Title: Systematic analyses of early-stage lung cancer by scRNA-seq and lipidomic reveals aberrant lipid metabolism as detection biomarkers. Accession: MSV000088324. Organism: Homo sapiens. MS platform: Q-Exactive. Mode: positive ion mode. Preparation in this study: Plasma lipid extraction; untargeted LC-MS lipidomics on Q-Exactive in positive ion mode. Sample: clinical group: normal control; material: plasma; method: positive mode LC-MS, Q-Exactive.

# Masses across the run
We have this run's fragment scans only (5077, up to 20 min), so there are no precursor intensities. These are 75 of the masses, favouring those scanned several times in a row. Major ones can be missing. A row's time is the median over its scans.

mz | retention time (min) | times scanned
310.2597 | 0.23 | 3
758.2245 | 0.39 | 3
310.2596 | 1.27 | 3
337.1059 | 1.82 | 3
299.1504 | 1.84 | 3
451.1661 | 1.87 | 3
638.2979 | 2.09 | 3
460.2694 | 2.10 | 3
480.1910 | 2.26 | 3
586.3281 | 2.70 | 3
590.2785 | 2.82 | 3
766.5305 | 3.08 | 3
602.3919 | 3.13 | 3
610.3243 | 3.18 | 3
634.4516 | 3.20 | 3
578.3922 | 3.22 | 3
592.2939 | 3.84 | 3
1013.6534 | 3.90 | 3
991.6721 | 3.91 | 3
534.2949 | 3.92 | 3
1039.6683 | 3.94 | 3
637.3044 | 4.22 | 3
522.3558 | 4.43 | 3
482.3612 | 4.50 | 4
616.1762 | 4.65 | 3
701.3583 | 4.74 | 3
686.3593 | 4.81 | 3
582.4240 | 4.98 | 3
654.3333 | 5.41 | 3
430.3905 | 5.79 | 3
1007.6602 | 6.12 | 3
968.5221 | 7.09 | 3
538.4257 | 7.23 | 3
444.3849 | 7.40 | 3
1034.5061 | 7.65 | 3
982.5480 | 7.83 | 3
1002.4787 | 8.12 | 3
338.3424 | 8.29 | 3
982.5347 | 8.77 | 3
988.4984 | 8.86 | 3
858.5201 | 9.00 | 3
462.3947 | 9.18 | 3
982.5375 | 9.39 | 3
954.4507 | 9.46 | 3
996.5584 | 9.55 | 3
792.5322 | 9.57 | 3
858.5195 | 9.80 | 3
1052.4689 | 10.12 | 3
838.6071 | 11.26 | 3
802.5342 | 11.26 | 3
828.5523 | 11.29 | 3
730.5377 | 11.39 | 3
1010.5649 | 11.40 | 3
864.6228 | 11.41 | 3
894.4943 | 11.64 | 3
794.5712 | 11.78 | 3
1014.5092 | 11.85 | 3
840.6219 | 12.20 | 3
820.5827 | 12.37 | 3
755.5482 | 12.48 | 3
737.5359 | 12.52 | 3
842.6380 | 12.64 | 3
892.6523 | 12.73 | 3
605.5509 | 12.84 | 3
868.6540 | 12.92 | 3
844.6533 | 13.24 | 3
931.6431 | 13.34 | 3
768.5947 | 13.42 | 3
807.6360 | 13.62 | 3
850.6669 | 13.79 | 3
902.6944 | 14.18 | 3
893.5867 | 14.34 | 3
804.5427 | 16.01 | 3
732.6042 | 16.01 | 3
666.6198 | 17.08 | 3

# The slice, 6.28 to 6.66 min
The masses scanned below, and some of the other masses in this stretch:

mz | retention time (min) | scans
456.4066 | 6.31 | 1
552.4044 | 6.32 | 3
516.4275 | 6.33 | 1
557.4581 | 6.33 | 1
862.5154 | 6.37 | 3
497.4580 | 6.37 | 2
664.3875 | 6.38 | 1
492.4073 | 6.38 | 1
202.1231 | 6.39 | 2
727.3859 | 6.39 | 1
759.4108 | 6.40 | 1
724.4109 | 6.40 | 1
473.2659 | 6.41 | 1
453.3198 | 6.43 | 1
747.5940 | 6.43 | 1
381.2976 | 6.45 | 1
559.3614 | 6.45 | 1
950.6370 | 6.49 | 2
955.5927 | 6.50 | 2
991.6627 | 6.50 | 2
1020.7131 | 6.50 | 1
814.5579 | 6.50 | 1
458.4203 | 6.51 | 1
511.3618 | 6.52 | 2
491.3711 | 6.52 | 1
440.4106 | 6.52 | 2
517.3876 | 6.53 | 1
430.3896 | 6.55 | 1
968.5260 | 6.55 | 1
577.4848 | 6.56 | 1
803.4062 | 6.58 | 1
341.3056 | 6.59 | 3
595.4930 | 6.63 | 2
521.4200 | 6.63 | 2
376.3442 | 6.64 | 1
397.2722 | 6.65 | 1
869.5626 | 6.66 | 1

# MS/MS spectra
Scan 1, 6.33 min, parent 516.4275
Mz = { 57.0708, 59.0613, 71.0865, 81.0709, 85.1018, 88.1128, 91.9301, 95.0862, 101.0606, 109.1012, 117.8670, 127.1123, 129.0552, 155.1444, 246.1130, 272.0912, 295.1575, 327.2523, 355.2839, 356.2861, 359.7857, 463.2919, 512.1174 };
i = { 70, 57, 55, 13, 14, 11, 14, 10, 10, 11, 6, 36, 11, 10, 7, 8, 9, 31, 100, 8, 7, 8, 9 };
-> C29H58NO6+; most likely C29H54O6 as [M+NH4]+. No structure assigned. (p = 0.93). Class: Glycerolipids.
Peaks: 57.0708 = C4H9+ | 71.0865 = C5H11+ | 81.0709 = C6H9+ | 85.1018 = C6H13+ | 95.0862 = C7H11+ | 101.0606 = C5H9O2+ | 109.1012 = C8H13+ | 127.1123 = C8H15O+ | 129.0552 = C6H9O3+ | 155.1444 = C10H19O+ | 355.2839 = C21H39O4+ (C8H19NO2 lost)

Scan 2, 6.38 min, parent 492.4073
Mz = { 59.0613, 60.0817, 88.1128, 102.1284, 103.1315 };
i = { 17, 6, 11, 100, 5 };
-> Tentative composition C30H54NO4+. (p = 0.65).
Peaks: 60.0817 = C3H10N+ | 88.1128 = C5H14N+ | 102.1284 = C6H16N+

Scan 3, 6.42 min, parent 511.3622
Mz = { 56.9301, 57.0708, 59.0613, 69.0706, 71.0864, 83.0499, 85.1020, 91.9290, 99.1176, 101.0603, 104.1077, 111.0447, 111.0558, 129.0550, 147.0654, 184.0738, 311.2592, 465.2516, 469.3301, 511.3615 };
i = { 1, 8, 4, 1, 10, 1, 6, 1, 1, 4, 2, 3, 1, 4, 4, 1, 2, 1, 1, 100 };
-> Fragments with one fitting formula: 111.0558 C5H7N2O+, 104.1077 C5H14NO+, 99.1176 C7H15+, 85.1020 C6H13+, 71.0864 C5H11+, 69.0706 C5H9+, 59.0613 C2H7N2+, 57.0708 C4H9+. Possible markers: 104.1077 (choline).

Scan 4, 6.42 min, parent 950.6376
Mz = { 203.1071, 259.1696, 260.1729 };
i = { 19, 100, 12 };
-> Tentative composition C56H88NO11+. (p = 0.51).
Peaks: 203.1071 = C13H15O2+ | 259.1696 = C17H23O2+

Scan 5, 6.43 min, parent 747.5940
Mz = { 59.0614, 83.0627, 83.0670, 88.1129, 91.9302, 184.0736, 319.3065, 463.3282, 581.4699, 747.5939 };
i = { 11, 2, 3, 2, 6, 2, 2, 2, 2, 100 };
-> Fragments with one fitting formula: 88.1129 C5H14N+, 59.0614 C2H7N2+.

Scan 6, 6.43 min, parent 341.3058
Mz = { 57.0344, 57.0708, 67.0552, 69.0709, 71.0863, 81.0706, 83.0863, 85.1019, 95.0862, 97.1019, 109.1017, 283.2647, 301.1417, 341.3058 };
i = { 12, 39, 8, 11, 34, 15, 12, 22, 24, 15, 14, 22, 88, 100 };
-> Tentative composition C21H41O3+. (p = 0.79).
Peaks: 57.0344 = C3H5O+ | 57.0708 = C4H9+ | 67.0552 = C5H7+ | 69.0709 = C5H9+ | 71.0863 = C5H11+ | 81.0706 = C6H9+ | 83.0863 = C6H11+ | 85.1019 = C6H13+ | 95.0862 = C7H11+ | 97.1019 = C7H13+ | 109.1017 = C8H13+ | 283.2647 = C18H35O2+ (C3H6O lost) | 341.3058 = C21H41O3+ precursor

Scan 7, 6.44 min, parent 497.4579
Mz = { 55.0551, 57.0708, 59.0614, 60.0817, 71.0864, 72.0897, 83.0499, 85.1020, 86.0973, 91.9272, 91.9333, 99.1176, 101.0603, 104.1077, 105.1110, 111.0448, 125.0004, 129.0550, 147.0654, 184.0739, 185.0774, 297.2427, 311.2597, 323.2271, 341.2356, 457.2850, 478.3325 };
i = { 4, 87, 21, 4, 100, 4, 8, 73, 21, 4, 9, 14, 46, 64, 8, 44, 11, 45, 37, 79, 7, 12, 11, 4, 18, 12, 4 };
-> Fragments with one fitting formula: 104.1077 C5H14NO+, 99.1176 C7H15+, 86.0973 C5H12N+, 85.1020 C6H13+, 71.0864 C5H11+, 59.0614 C2H7N2+, 57.0708 C4H9+. Possible markers: 104.1077 (choline).

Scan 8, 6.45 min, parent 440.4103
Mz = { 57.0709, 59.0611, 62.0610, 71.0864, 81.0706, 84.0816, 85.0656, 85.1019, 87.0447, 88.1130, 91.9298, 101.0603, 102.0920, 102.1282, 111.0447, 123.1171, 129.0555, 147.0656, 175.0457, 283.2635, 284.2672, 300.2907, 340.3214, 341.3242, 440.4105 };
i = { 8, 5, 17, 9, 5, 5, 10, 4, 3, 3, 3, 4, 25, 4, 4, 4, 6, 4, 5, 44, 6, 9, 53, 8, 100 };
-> C27H54NO3+; most likely C27H53NO3 as [M+H]+. No structure assigned. (p = 0.94).
Ranked candidates for C27H53NO3 [M+H]+: CCCCCCCCCCCCCCCC(=O)OCCN1C(C)(C)CC(O)CC1(C)C (in silico): 20% | none of these: 80%
Peaks: 57.0709 = C4H9+ | 62.0610 = C2H8NO+ | 71.0864 = C5H11+ | 81.0706 = C6H9+ | 84.0816 = C5H10N+ | 85.0656 = C5H9O+ | 85.1019 = C6H13+ | 87.0447 = C4H7O2+ | 88.1130 = C5H14N+ | 101.0603 = C5H9O2+ | 102.0920 = C5H12NO+ | 102.1282 = C6H16N+ | 111.0447 = C6H7O2+ | 123.1171 = C9H15+ | 129.0555 = C6H9O3+ | 283.2635 = C18H35O2+ (C9H19NO lost) | 300.2907 = C18H38NO2+ (C9H16O lost) | 340.3214 = C21H42NO2+ (C6H12O lost) | 440.4105 = C27H54NO3+ precursor

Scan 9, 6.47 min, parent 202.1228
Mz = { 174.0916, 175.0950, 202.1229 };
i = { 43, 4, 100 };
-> [M+H]+ of C13H15NO; best candidate, uncertain: 6-ethoxy-2,4-dimethylquinoline, CCOc1ccc2nc(C)cc(C)c2c1. (p = 0.66).
Ranked candidates for C13H15NO [M+H]+: 6-ethoxy-2,4-dimethylquinoline, CCOc1ccc2nc(C)cc(C)c2c1: 66% | none of these: 34%
Peaks: 174.0916 = C11H12NO+ (C2H4 lost) | 202.1229 = C13H16NO+ precursor

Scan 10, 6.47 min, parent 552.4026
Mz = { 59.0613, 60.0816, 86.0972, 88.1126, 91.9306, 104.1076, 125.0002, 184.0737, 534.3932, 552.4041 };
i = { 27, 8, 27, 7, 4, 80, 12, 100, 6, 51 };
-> [M+H]+ of LPC 20:0, C28H58NO7P (rule-based lipid annotation).
Peaks: 60.0816 = C3H10N+ | 86.0972 = C5H12N+ | 88.1126 = C5H14N+ | 104.1076 = C5H14NO+ | 125.0002 = C2H6O4P+ | 534.3932 = C28H57NO6P+ (H2O lost) | 552.4041 = C28H59NO7P+ precursor

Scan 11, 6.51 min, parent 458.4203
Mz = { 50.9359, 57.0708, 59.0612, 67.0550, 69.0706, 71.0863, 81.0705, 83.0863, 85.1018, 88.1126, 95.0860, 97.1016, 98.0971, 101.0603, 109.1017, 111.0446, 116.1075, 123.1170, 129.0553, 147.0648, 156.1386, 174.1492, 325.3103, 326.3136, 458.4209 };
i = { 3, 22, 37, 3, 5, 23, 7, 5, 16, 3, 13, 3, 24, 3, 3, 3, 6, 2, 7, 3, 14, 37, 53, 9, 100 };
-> The ion is C27H56NO4+. (p = 0.97). Class: Fatty Acyls.
Ranked candidates for C27H55NO4 [M+H]+: CCCCCCCCCCCCCCCCCC(=O)OC(C)CN(CC(C)O)CC(C)O (in silico): 12% | none of these: 88%
Peaks: 57.0708 = C4H9+ | 67.0550 = C5H7+ | 69.0706 = C5H9+ | 71.0863 = C5H11+ | 81.0705 = C6H9+ | 83.0863 = C6H11+ | 85.1018 = C6H13+ | 88.1126 = C5H14N+ | 95.0860 = C7H11+ | 97.1016 = C7H13+ | 98.0971 = C6H12N+ | 101.0603 = C5H9O2+ | 109.1017 = C8H13+ | 111.0446 = C6H7O2+ | 116.1075 = C6H14NO+ | 123.1170 = C9H15+ | 129.0553 = C6H9O3+ | 156.1386 = C9H18NO+ | 174.1492 = C9H20NO2+ | 325.3103 = C21H41O2+ (C6H15NO2 lost) | 458.4209 = C27H56NO4+ precursor

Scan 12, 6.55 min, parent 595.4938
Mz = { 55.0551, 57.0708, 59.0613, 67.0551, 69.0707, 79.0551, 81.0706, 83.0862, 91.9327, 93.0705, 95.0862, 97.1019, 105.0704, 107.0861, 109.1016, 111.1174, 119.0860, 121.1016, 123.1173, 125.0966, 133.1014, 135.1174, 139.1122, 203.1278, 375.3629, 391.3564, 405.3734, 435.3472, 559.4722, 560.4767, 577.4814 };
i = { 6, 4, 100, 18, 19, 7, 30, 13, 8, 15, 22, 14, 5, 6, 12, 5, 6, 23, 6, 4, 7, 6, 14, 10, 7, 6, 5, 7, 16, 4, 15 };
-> Tentative composition C36H67O6+. (p = 0.79).
Peaks: 55.0551 = C4H7+ | 57.0708 = C4H9+ | 67.0551 = C5H7+ | 69.0707 = C5H9+ | 79.0551 = C6H7+ | 81.0706 = C6H9+ | 83.0862 = C6H11+ | 93.0705 = C7H9+ | 95.0862 = C7H11+ | 97.1019 = C7H13+ | 105.0704 = C8H9+ | 107.0861 = C8H11+ | 109.1016 = C8H13+ | 111.1174 = C8H15+ | 119.0860 = C9H11+ | 121.1016 = C9H13+ | 123.1173 = C9H15+ | 125.0966 = C8H13O+ | 133.1014 = C10H13+ | 135.1174 = C10H15+ | 139.1122 = C9H15O+ | 203.1278 = C10H19O4+ | 375.3629 = C26H47O+ | 391.3564 = C26H47O2+ | 405.3734 = C27H49O2+ (C9H18O4 lost) | 435.3472 = C27H47O4+ (C9H20O2 lost) | 559.4722 = C36H63O4+ (2 H2O lost)

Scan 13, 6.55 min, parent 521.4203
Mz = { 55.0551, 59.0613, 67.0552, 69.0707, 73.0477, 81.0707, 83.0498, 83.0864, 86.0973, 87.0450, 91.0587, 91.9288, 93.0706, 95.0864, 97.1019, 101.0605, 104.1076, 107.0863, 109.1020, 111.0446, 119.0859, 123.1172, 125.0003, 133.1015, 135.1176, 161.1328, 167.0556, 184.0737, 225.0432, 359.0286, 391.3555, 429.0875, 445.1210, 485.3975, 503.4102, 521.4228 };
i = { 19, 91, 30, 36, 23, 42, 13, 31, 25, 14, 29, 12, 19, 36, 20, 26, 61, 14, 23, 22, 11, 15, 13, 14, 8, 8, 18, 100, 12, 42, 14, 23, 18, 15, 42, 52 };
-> Mass differences fit H2O to 503.4102. Fragments with one fitting formula: 161.1328 C12H17+, 135.1176 C10H15+, 133.1015 C10H13+, 123.1172 C9H15+, 119.0859 C9H11+, 109.1020 C8H13+, 107.0863 C8H11+, 104.1076 C5H14NO+, 97.1019 C7H13+, 95.0864 C7H11+, 93.0706 C7H9+, 87.0450 C4H7O2+, 86.0973 C5H12N+, 83.0864 C6H11+, 81.0707 C6H9+, 69.0707 C5H9+, 67.0552 C5H7+, 59.0613 C2H7N2+, 55.0551 C4H7+. Possible markers: 104.1076 (choline).

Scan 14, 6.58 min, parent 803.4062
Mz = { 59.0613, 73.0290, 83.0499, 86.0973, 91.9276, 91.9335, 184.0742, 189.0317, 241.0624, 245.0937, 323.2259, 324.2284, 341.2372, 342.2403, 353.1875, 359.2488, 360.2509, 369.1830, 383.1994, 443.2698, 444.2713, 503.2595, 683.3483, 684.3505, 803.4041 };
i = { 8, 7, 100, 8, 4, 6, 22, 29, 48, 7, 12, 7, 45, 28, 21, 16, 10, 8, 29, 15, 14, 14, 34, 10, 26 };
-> Fragments with one fitting formula: 86.0973 C5H12N+, 73.0290 C3H5O2+, 59.0613 C2H7N2+.

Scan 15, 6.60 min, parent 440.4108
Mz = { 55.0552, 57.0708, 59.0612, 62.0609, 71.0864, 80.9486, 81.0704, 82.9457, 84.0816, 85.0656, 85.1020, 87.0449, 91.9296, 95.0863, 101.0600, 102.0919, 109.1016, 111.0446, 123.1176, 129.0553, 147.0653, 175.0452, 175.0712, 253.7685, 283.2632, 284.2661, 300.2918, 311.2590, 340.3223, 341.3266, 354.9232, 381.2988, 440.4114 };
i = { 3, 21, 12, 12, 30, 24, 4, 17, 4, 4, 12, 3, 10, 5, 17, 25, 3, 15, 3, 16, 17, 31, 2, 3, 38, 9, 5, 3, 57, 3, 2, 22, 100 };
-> C27H54NO3+; most likely C27H53NO3 as [M+H]+. No structure assigned. This scan alone may not settle the call. (p = 0.90).
Ranked candidates for C27H53NO3 [M+H]+: CCCCCCCCCCCCCCCC(=O)OCCN1C(C)(C)CC(O)CC1(C)C (in silico): 18% | none of these: 82%
Peaks: 55.0552 = C4H7+ | 57.0708 = C4H9+ | 62.0609 = C2H8NO+ | 71.0864 = C5H11+ | 81.0704 = C6H9+ | 84.0816 = C5H10N+ | 85.0656 = C5H9O+ | 85.1020 = C6H13+ | 87.0449 = C4H7O2+ | 95.0863 = C7H11+ | 101.0600 = C5H9O2+ | 102.0919 = C5H12NO+ | 109.1016 = C8H13+ | 111.0446 = C6H7O2+ | 123.1176 = C9H15+ | 129.0553 = C6H9O3+ | 283.2632 = C18H35O2+ (C9H19NO lost) | 300.2918 = C18H38NO2+ (C9H16O lost) | 311.2590 = C19H35O3+ (C8H19N lost) | 340.3223 = C21H42NO2+ (C6H12O lost) | 440.4114 = C27H54NO3+ precursor

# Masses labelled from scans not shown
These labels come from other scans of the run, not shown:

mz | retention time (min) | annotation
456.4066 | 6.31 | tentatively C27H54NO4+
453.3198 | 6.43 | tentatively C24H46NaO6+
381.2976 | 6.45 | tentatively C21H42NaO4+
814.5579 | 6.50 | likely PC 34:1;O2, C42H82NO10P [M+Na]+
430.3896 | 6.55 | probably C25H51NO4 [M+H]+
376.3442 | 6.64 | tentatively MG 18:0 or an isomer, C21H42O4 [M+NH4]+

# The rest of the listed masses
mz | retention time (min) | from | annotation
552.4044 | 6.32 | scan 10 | LPC 20:0, C28H58NO7P [M+H]+
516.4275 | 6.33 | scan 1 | probably C29H54O6 [M+NH4]+
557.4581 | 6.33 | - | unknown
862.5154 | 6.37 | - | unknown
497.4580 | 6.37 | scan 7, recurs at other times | unknown (perhaps background, or a peak's tail)
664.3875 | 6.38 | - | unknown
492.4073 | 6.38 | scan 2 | tentatively C30H54NO4+
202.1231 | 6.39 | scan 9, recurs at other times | tentatively 6-ethoxy-2,4-dimethylquinoline, C13H15NO [M+H]+ (perhaps background, or a peak's tail)
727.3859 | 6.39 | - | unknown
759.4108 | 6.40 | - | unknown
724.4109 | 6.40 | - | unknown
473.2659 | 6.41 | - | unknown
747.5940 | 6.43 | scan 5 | unknown
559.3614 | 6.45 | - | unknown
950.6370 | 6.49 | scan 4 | tentatively C56H88NO11+
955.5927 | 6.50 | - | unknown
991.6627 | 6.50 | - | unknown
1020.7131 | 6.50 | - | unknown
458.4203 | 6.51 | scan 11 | C27H56NO4+
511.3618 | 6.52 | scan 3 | unknown
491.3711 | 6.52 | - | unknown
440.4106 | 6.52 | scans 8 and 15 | probably C27H53NO3 [M+H]+
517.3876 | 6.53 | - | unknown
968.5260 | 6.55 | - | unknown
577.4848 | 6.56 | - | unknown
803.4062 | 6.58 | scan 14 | unknown
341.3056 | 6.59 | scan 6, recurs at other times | tentatively C21H41O3+ (perhaps background, or a peak's tail)
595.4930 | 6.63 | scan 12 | tentatively C36H67O6+
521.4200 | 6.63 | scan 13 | unknown
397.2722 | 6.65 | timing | probably [M+K]+ of the molecule that gives 376.3442 (tentatively MG 18:0 or an isomer)
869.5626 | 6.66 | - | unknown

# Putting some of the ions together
- At 6.64 min, 2 masses probably come from one molecule, tentatively MG 18:0 or an isomer (C21H42O4): 376.3442 [M+NH4]+ and 397.2722 [M+K]+.